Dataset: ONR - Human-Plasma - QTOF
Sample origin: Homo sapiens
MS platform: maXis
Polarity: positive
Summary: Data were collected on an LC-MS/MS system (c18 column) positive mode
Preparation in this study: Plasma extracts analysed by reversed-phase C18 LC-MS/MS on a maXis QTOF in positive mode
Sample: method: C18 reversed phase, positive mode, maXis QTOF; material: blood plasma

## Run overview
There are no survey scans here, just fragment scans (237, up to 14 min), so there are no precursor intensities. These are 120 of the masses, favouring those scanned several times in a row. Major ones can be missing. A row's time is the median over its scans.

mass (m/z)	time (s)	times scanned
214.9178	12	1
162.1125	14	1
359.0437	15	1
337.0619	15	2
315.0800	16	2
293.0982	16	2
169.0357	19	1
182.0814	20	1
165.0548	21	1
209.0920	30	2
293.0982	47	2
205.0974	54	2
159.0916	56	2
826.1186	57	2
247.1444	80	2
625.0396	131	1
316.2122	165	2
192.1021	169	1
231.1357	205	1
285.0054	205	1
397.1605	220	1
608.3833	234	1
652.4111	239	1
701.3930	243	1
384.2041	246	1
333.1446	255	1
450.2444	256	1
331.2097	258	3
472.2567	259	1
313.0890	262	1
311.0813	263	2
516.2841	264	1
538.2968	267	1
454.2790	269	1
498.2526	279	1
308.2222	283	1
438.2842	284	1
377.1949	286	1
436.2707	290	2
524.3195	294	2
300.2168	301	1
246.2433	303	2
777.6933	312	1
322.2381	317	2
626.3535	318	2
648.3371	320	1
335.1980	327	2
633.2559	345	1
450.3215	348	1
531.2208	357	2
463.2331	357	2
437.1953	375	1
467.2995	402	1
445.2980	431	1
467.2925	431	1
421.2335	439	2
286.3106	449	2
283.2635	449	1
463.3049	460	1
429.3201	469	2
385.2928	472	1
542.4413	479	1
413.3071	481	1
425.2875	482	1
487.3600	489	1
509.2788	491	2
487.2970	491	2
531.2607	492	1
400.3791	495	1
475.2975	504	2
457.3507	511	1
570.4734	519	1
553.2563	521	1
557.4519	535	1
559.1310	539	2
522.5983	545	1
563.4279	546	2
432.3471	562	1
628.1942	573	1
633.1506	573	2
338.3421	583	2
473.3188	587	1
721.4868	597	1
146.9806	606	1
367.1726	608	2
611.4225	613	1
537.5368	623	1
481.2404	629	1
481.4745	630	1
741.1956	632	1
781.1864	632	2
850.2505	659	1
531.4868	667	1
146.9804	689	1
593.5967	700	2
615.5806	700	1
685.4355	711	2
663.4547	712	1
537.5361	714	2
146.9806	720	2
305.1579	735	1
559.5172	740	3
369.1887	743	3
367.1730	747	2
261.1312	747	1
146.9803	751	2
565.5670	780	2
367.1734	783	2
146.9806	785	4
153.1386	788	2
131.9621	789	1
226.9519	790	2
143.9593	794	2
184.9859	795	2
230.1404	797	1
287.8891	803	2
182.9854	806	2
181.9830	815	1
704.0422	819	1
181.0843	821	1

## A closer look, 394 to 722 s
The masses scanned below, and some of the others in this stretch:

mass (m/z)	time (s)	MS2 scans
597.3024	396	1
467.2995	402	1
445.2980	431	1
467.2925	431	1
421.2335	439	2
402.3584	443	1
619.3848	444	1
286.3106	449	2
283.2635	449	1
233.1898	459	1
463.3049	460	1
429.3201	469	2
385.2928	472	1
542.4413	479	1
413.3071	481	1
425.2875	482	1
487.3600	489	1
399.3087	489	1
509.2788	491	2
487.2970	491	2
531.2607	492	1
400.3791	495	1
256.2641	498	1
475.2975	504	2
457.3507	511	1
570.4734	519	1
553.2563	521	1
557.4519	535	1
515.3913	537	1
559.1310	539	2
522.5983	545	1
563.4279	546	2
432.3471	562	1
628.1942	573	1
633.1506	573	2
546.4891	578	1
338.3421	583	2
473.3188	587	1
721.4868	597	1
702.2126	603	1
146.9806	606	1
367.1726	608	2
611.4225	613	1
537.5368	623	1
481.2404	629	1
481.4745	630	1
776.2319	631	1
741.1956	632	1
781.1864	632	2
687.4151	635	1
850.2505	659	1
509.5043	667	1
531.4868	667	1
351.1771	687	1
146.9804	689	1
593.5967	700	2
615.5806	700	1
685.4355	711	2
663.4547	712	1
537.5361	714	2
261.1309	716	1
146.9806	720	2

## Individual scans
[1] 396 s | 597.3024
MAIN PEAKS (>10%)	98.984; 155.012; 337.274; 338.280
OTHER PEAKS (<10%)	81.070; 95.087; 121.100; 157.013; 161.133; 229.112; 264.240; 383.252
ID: A weak lead: LPI 18:2, C27H49O12P, [M+H]+. Estimated probability 0.64.
Annotated peaks: 81.070 C6H9+; 95.087 C7H11+; 98.984 H4O4P+; 121.100 C9H13+; 157.013 C6H5O5+; 161.133 C12H17+; 337.274 C21H37O3+

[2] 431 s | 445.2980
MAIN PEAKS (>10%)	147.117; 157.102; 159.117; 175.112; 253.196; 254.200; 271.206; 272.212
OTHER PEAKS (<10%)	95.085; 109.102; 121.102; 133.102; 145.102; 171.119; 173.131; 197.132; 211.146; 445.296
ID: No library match. Formula candidates: C26H42N2O2P+ 0.18. By mass alone: 159.117 C12H15+, 157.102 C12H13+, 147.117 C11H15+, 121.102 C9H13+, 109.102 C8H13+, 95.085 C7H11+.

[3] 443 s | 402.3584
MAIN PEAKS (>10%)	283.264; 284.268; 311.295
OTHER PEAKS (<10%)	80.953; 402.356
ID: Tentative composition C23H48NO4+. Estimated probability 0.76.
Annotated peaks: 283.264 C18H35O2+; 311.295 C20H39O2+ loss of C3H9NO2; 402.356 C23H48NO4+ (precursor)

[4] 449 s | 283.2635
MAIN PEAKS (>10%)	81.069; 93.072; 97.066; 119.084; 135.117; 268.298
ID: Likely formula C18H34O2 ([M+H]+, ion C18H35O2+).

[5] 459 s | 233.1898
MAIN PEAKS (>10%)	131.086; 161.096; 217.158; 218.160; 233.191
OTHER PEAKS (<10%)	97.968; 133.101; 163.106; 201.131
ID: Likely formula C16H24O ([M+H]+, ion C16H25O+). Estimated probability 0.78.
Annotated peaks: 131.086 C10H11+; 133.101 C10H13+; 161.096 C11H13O+ loss of C5H12; 217.158 C15H21O+ loss of CH4; 233.191 C16H25O+ (precursor)
Chance of each structure for C16H24O [M+H]+: 10% 1-(3,5-ditert-butylphenyl)ethanone, CC(=O)c1cc(C(C)(C)C)cc(C(C)(C)C)c1; 90% something else

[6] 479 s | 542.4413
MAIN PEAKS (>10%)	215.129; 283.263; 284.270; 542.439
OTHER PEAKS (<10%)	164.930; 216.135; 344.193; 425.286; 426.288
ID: Tentative composition C31H60NO6+. Estimated probability 0.67.
Annotated peaks: 215.129 C11H19O4+; 283.263 C18H35O2+; 542.439 C31H60NO6+ (precursor)
Chance of each structure for C31H60NO6 [M]+: 15% CCCCCCCCCCCCCCCC(=O)OCC[N+](C)(C)CCOC(=O)CCCCCCCC(=O)O (in silico); 85% something else

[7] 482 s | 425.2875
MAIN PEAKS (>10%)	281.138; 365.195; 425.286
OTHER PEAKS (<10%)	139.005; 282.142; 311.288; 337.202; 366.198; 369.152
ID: Tentative composition C22H42NaO6+. This scan alone may not settle the call.

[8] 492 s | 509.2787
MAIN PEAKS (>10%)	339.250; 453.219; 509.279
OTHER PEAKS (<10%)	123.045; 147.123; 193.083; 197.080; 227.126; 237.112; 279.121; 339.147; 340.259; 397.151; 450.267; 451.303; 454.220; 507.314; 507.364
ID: Tentative composition C29H43NaO4P+. This ion alone may not settle the call.

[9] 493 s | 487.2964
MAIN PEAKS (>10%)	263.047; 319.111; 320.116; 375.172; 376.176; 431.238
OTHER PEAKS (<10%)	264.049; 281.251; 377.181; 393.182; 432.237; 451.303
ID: [M+H]+ of C29H43O4P; best candidate, uncertain: CC(C)(C)c1cc2c(c(C(C)(C)C)c1)OP(=O)(O)Oc1c(cc(C(C)(C)C)cc1C(C)(C)C)C2. Estimated probability 0.52. Likely class: Organic phosphoric acids and derivatives.
Annotated peaks: 263.047 C13H12O4P+; 319.111 C17H20O4P+; 375.172 C21H28O4P+
Chance of each structure for C29H43O4P [M+H]+: 52% CC(C)(C)c1cc2c(c(C(C)(C)C)c1)OP(=O)(O)Oc1c(cc(C(C)(C)C)cc1C(C)(C)C)C2; 4% CC(C)(C)c1ccc2c(C(C)(C)C)c1Cc1c(C(C)(C)C)ccc(c1C(C)(C)C)OP(=O)(O)O2; 4% COP1(=O)Oc2c(cc(C(C)(C)C)cc2C(C)(C)C)-c2cc(C(C)(C)C)cc(C(C)(C)C)c2O1; 4% CC(C)(C)c1cc2c(c(C(C)(C)C)c1)Cc1c(cc(C(C)(C)C)cc1C(C)(C)C)OP(=O)(O)O2; 36% something else

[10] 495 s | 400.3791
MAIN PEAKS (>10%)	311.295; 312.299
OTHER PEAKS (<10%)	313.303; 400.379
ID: [M]+ of C24H50NO3; a weak lead is 2-hydroxyethyl-dimethyl-(2-octadecanoyloxyethyl)azanium, CCCCCCCCCCCCCCCCCC(=O)OCC[N+](C)(C)CCO or something close to it. Estimated probability 0.59.
Annotated peaks: 311.295 C20H39O2+ loss of C4H11NO; 400.379 C24H50NO3+ (precursor)

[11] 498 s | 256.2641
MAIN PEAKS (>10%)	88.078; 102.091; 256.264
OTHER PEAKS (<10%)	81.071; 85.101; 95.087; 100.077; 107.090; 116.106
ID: Likely formula C16H33NO ([M+H]+, ion C16H34NO+). This scan alone may not settle the call. Estimated probability 0.84.
Annotated peaks: 81.071 C6H9+; 85.101 C6H13+; 100.077 C5H10NO+; 102.091 C5H12NO+; 116.106 C6H14NO+; 256.264 C16H34NO+ (precursor)
Chance of each structure for C16H33NO [M+H]+: 28% 4-Dodecylmorpholine, CCCCCCCCCCCCN1CCOCC1; 16% Palmitamide, CCCCCCCCCCCCCCCC(N)=O; 56% something else

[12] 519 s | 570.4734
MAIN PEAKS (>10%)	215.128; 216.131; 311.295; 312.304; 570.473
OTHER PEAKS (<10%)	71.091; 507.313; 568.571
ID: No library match. Formula candidates: C33H64NO6+ 0.58. Assuming C33H64NO6+: fragment formulas: 311.295 C20H39O2+, 215.128 C11H19O4+.

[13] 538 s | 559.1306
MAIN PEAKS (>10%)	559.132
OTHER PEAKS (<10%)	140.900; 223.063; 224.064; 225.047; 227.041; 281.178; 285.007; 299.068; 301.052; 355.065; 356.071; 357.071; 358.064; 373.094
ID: Likely siloxane background ion. This scan alone may not settle the call. Estimated probability 0.93.

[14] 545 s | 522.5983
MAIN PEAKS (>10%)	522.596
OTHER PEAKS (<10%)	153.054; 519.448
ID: Composition C36H76N+; not identified further. This scan alone may not settle the call.

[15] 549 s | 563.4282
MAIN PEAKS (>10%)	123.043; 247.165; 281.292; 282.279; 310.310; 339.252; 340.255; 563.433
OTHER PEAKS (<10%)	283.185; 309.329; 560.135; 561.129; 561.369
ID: Likely formula C32H60O6 ([M+Na]+, ion C32H60NaO6+). This scan alone may not settle the call. Estimated probability 0.72.
Annotated peaks: 123.043 C5H8NaO2+; 339.252 C18H36NaO4+; 563.433 C32H60NaO6+ (precursor)

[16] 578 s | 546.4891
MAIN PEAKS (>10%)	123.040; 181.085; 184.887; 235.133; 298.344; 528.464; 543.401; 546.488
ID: Tentative composition C35H64NO3+. This scan alone may not settle the call.

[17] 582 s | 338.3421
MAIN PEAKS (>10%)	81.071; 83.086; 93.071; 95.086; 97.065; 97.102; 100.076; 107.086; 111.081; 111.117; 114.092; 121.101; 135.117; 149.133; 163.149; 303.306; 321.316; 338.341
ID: Likely formula C22H43NO ([M+H]+, ion C22H44NO+). Estimated probability 0.96. Likely class: Fatty Acyls.
Annotated peaks: 81.071 C6H9+; 83.086 C6H11+; 93.071 C7H9+; 95.086 C7H11+; 97.065 C6H9O+; 97.102 C7H13+; 100.076 C5H10NO+; 107.086 C8H11+; 111.081 C7H11O+; 111.117 C8H15+; 114.092 C6H12NO+; 121.101 C9H13+; 135.117 C10H15+; 149.133 C11H17+; 163.149 C12H19+; 303.306 C22H39+ loss of H2O + NH3; 321.316 C22H41O+ loss of NH3; 338.341 C22H44NO+ (precursor)

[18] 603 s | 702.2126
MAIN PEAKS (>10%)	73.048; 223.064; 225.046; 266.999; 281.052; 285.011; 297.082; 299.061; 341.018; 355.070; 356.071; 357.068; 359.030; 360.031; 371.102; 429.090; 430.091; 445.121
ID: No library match. Formula: undetermined.

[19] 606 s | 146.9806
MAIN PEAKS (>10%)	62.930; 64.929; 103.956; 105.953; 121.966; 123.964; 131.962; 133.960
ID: Likely inorganic or metal-containing ion. Estimated probability 0.80.

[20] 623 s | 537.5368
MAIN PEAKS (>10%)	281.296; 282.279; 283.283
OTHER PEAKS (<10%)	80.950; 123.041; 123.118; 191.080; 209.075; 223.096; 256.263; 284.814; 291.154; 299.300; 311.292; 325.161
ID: [M+H]+ of C34H68N2O2; a weak lead is N-[2-(hexadecanoylamino)ethyl]hexadecanamide, CCCCCCCCCCCCCCCC(=O)NCCNC(=O)CCCCCCCCCCCCCCC or something close to it. Estimated probability 0.69. Likely class: Fatty Acyls.
Annotated peaks: 123.118 C9H15+; 256.263 C16H34NO+; 281.296 C18H37N2+; 282.279 C18H36NO+

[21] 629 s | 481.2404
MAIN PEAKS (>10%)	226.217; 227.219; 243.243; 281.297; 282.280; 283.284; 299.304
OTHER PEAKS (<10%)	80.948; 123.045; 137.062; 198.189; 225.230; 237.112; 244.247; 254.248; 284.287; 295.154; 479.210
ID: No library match. Formula candidates: C20H37N2O11+ 0.14. By mass alone: 123.045 C7H7O2+.

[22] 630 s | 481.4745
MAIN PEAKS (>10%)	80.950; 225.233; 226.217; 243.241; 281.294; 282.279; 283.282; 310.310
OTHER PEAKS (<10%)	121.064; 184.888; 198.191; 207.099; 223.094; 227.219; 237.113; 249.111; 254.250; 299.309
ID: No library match. Formula candidates: C30H61N2O2+ 0.34.

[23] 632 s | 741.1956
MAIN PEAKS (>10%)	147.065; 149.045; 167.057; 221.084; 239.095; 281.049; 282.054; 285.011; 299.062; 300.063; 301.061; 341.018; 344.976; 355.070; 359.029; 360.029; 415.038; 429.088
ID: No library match. Formula: undetermined. By mass alone: 167.057 C6H7N4O2+, 149.045 C5H9O5+, 147.065 C6H11O4+.

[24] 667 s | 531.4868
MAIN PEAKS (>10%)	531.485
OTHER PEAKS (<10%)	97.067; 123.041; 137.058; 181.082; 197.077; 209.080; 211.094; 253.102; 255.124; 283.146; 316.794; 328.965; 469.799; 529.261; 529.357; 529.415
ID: Composition C32H64N2NaO2+; not identified further. This ion alone may not settle the call.

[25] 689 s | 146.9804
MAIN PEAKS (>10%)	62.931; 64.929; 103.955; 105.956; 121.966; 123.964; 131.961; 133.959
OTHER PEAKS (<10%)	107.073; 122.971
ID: Likely inorganic or metal-containing ion. Estimated probability 0.80.

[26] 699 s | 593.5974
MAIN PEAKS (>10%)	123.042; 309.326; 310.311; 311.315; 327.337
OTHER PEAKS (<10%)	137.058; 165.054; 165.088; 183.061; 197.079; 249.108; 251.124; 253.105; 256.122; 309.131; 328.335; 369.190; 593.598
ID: [M+H]+ of C38H76N2O2; a weak lead is CCCCCCCCCCCCCCCCCC(=O)NCCNC(=O)CCCCCCCCCCCCCCCCC or something close to it. This scan alone may not settle the call. Estimated probability 0.60.
Annotated peaks: 309.326 C20H41N2+; 310.311 C20H40NO+; 327.337 C20H43N2O+; 593.598 C38H77N2O2+ (precursor)

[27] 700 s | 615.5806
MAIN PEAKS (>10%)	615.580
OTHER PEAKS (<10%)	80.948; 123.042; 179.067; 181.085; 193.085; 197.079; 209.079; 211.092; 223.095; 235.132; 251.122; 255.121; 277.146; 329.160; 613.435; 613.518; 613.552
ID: Elutes with scan 26, and the two masses fit one molecule, C38H76N2O2, as [M+H]+ there and [M+Na]+ here. The ion is then C38H76N2NaO2+.

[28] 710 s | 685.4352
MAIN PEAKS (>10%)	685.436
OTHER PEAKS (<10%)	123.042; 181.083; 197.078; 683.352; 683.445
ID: Composition C42H63NaO4P+; not identified further. This ion alone may not settle the call.

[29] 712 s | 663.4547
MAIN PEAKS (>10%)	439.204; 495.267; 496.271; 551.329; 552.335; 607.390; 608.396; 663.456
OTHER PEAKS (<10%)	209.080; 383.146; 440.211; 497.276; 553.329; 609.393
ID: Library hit: Tris(2,4-di-tert-butylphenyl)phosphate; C42H63O4P; [M+H]+; CC(C)(C)c1ccc(OP(=O)(Oc2ccc(C(C)(C)C)cc2C(C)(C)C)Oc2ccc(C(C)(C)C)cc2C(C)(C)C)c(C(C)(C)C)c1. Belongs to Organic phosphoric acids and derivatives.
Annotated peaks: 439.204 C26H32O4P+; 495.267 C30H40O4P+; 551.329 C34H48O4P+; 607.390 C38H56O4P+ loss of C4H8; 663.456 C42H64O4P+ (precursor)

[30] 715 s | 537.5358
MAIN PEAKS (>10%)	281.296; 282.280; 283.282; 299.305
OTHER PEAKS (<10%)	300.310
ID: [M+H]+ of C34H68N2O2; a weak lead is N-[2-(hexadecanoylamino)ethyl]hexadecanamide, CCCCCCCCCCCCCCCC(=O)NCCNC(=O)CCCCCCCCCCCCCCC or something close to it. Estimated probability 0.68. Likely class: Fatty Acyls.
Annotated peaks: 281.296 C18H37N2+; 282.280 C18H36NO+

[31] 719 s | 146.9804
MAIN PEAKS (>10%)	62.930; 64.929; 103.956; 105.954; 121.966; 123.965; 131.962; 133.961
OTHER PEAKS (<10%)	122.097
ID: Likely inorganic or metal-containing ion. Estimated probability 0.80.

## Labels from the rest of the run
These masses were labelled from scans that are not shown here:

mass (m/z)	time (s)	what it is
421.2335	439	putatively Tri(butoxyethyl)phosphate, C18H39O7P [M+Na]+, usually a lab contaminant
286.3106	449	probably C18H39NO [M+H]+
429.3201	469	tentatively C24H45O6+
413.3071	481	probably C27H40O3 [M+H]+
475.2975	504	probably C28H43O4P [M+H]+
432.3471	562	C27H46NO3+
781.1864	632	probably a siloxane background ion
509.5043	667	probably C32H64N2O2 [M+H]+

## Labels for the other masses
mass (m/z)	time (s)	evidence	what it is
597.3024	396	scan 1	tentatively LPI 18:2, C27H49O12P [M+H]+
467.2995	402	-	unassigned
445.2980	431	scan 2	unassigned
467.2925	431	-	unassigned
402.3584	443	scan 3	tentatively C23H48NO4+
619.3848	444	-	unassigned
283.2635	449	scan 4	probably C18H34O2 [M+H]+
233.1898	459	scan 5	probably C16H24O [M+H]+
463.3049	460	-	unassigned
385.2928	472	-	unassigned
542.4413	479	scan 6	tentatively C31H60NO6+
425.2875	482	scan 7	tentatively C22H42NaO6+
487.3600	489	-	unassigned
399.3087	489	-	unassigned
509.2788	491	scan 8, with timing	probably [M+Na]+ of the molecule that gives 487.2970 (C29H43O4P), usually a lab contaminant
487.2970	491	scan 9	tentatively CC(C)(C)c1cc2c(c(C(C)(C)C)c1)OP(=O)(O)Oc1c(cc(C(C)(C)C)cc1C(C)(C)C)C2, C29H43O4P [M+H]+, usually a lab contaminant
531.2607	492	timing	probably [M+2Na-H]+ of the molecule that gives 487.2970 (C29H43O4P), usually a lab contaminant
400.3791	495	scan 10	tentatively 2-hydroxyethyl-dimethyl-(2-octadecanoyloxyethyl)azanium or an isomer, C24H50NO3 [M]+, usually a lab contaminant
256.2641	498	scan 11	probably C16H33NO [M+H]+
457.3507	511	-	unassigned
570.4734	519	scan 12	unassigned
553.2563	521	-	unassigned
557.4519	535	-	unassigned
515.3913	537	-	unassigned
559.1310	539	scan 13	probably a siloxane background ion
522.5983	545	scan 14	probably C36H76N+
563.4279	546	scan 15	probably C32H60O6 [M+Na]+
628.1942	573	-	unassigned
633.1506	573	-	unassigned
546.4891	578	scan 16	tentatively C35H64NO3+
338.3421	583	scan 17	probably C22H43NO [M+H]+
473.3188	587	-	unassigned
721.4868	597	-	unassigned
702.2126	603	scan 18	unassigned
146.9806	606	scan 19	probably an inorganic or metal-containing ion
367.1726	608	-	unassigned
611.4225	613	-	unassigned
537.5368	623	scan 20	tentatively N-[2-(hexadecanoylamino)ethyl]hexadecanamide or an isomer, C34H68N2O2 [M+H]+, usually a lab contaminant
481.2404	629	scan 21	unassigned
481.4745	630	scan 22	unassigned
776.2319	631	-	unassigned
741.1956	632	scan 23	unassigned
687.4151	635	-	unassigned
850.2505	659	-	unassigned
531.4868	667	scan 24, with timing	probably [M+Na]+ of the molecule that gives 509.5043 (C32H64N2O2)
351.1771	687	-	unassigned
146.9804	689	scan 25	probably an inorganic or metal-containing ion
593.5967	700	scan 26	tentatively CCCCCCCCCCCCCCCCCC(=O)NCCNC(=O)CCCCCCCCCCCCCCCCC or an isomer, C38H76N2O2 [M+H]+, usually a lab contaminant
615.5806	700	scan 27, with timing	probably [M+Na]+ of the molecule that gives 593.5967 (C38H76N2O2), usually a lab contaminant
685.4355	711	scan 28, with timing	probably [M+Na]+ of the molecule that gives 663.4547 (putatively Tris(2,4-di-tert-butylphenyl)phosphate), usually a lab contaminant
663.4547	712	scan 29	putatively Tris(2,4-di-tert-butylphenyl)phosphate, C42H63O4P [M+H]+, usually a lab contaminant
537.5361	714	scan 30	tentatively N-[2-(hexadecanoylamino)ethyl]hexadecanamide or an isomer, C34H68N2O2 [M+H]+, usually a lab contaminant
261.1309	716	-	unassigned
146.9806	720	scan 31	probably an inorganic or metal-containing ion

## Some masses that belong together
- At 491 s, 3 masses probably come from one molecule, tentatively CC(C)(C)c1cc2c(c(C(C)(C)C)c1)OP(=O)(O)Oc1c(cc(C(C)(C)C)cc1C(C)(C)C)C2 (C29H43O4P), usually a lab contaminant: 487.2970 [M+H]+, 509.2788 [M+Na]+ and 531.2607 [M+2Na-H]+.
- At 667 s, 2 masses probably come from one molecule, C32H64N2O2: 509.5043 [M+H]+ and 531.4868 [M+Na]+.
- At 700 s, 2 masses probably come from one molecule, tentatively CCCCCCCCCCCCCCCCCC(=O)NCCNC(=O)CCCCCCCCCCCCCCCCC or an isomer (C38H76N2O2), usually a lab contaminant: 593.5967 [M+H]+ and 615.5806 [M+Na]+.
- At 712 s, 2 masses probably come from one molecule, putatively Tris(2,4-di-tert-butylphenyl)phosphate (C42H63O4P), usually a lab contaminant: 663.4547 [M+H]+ and 685.4355 [M+Na]+.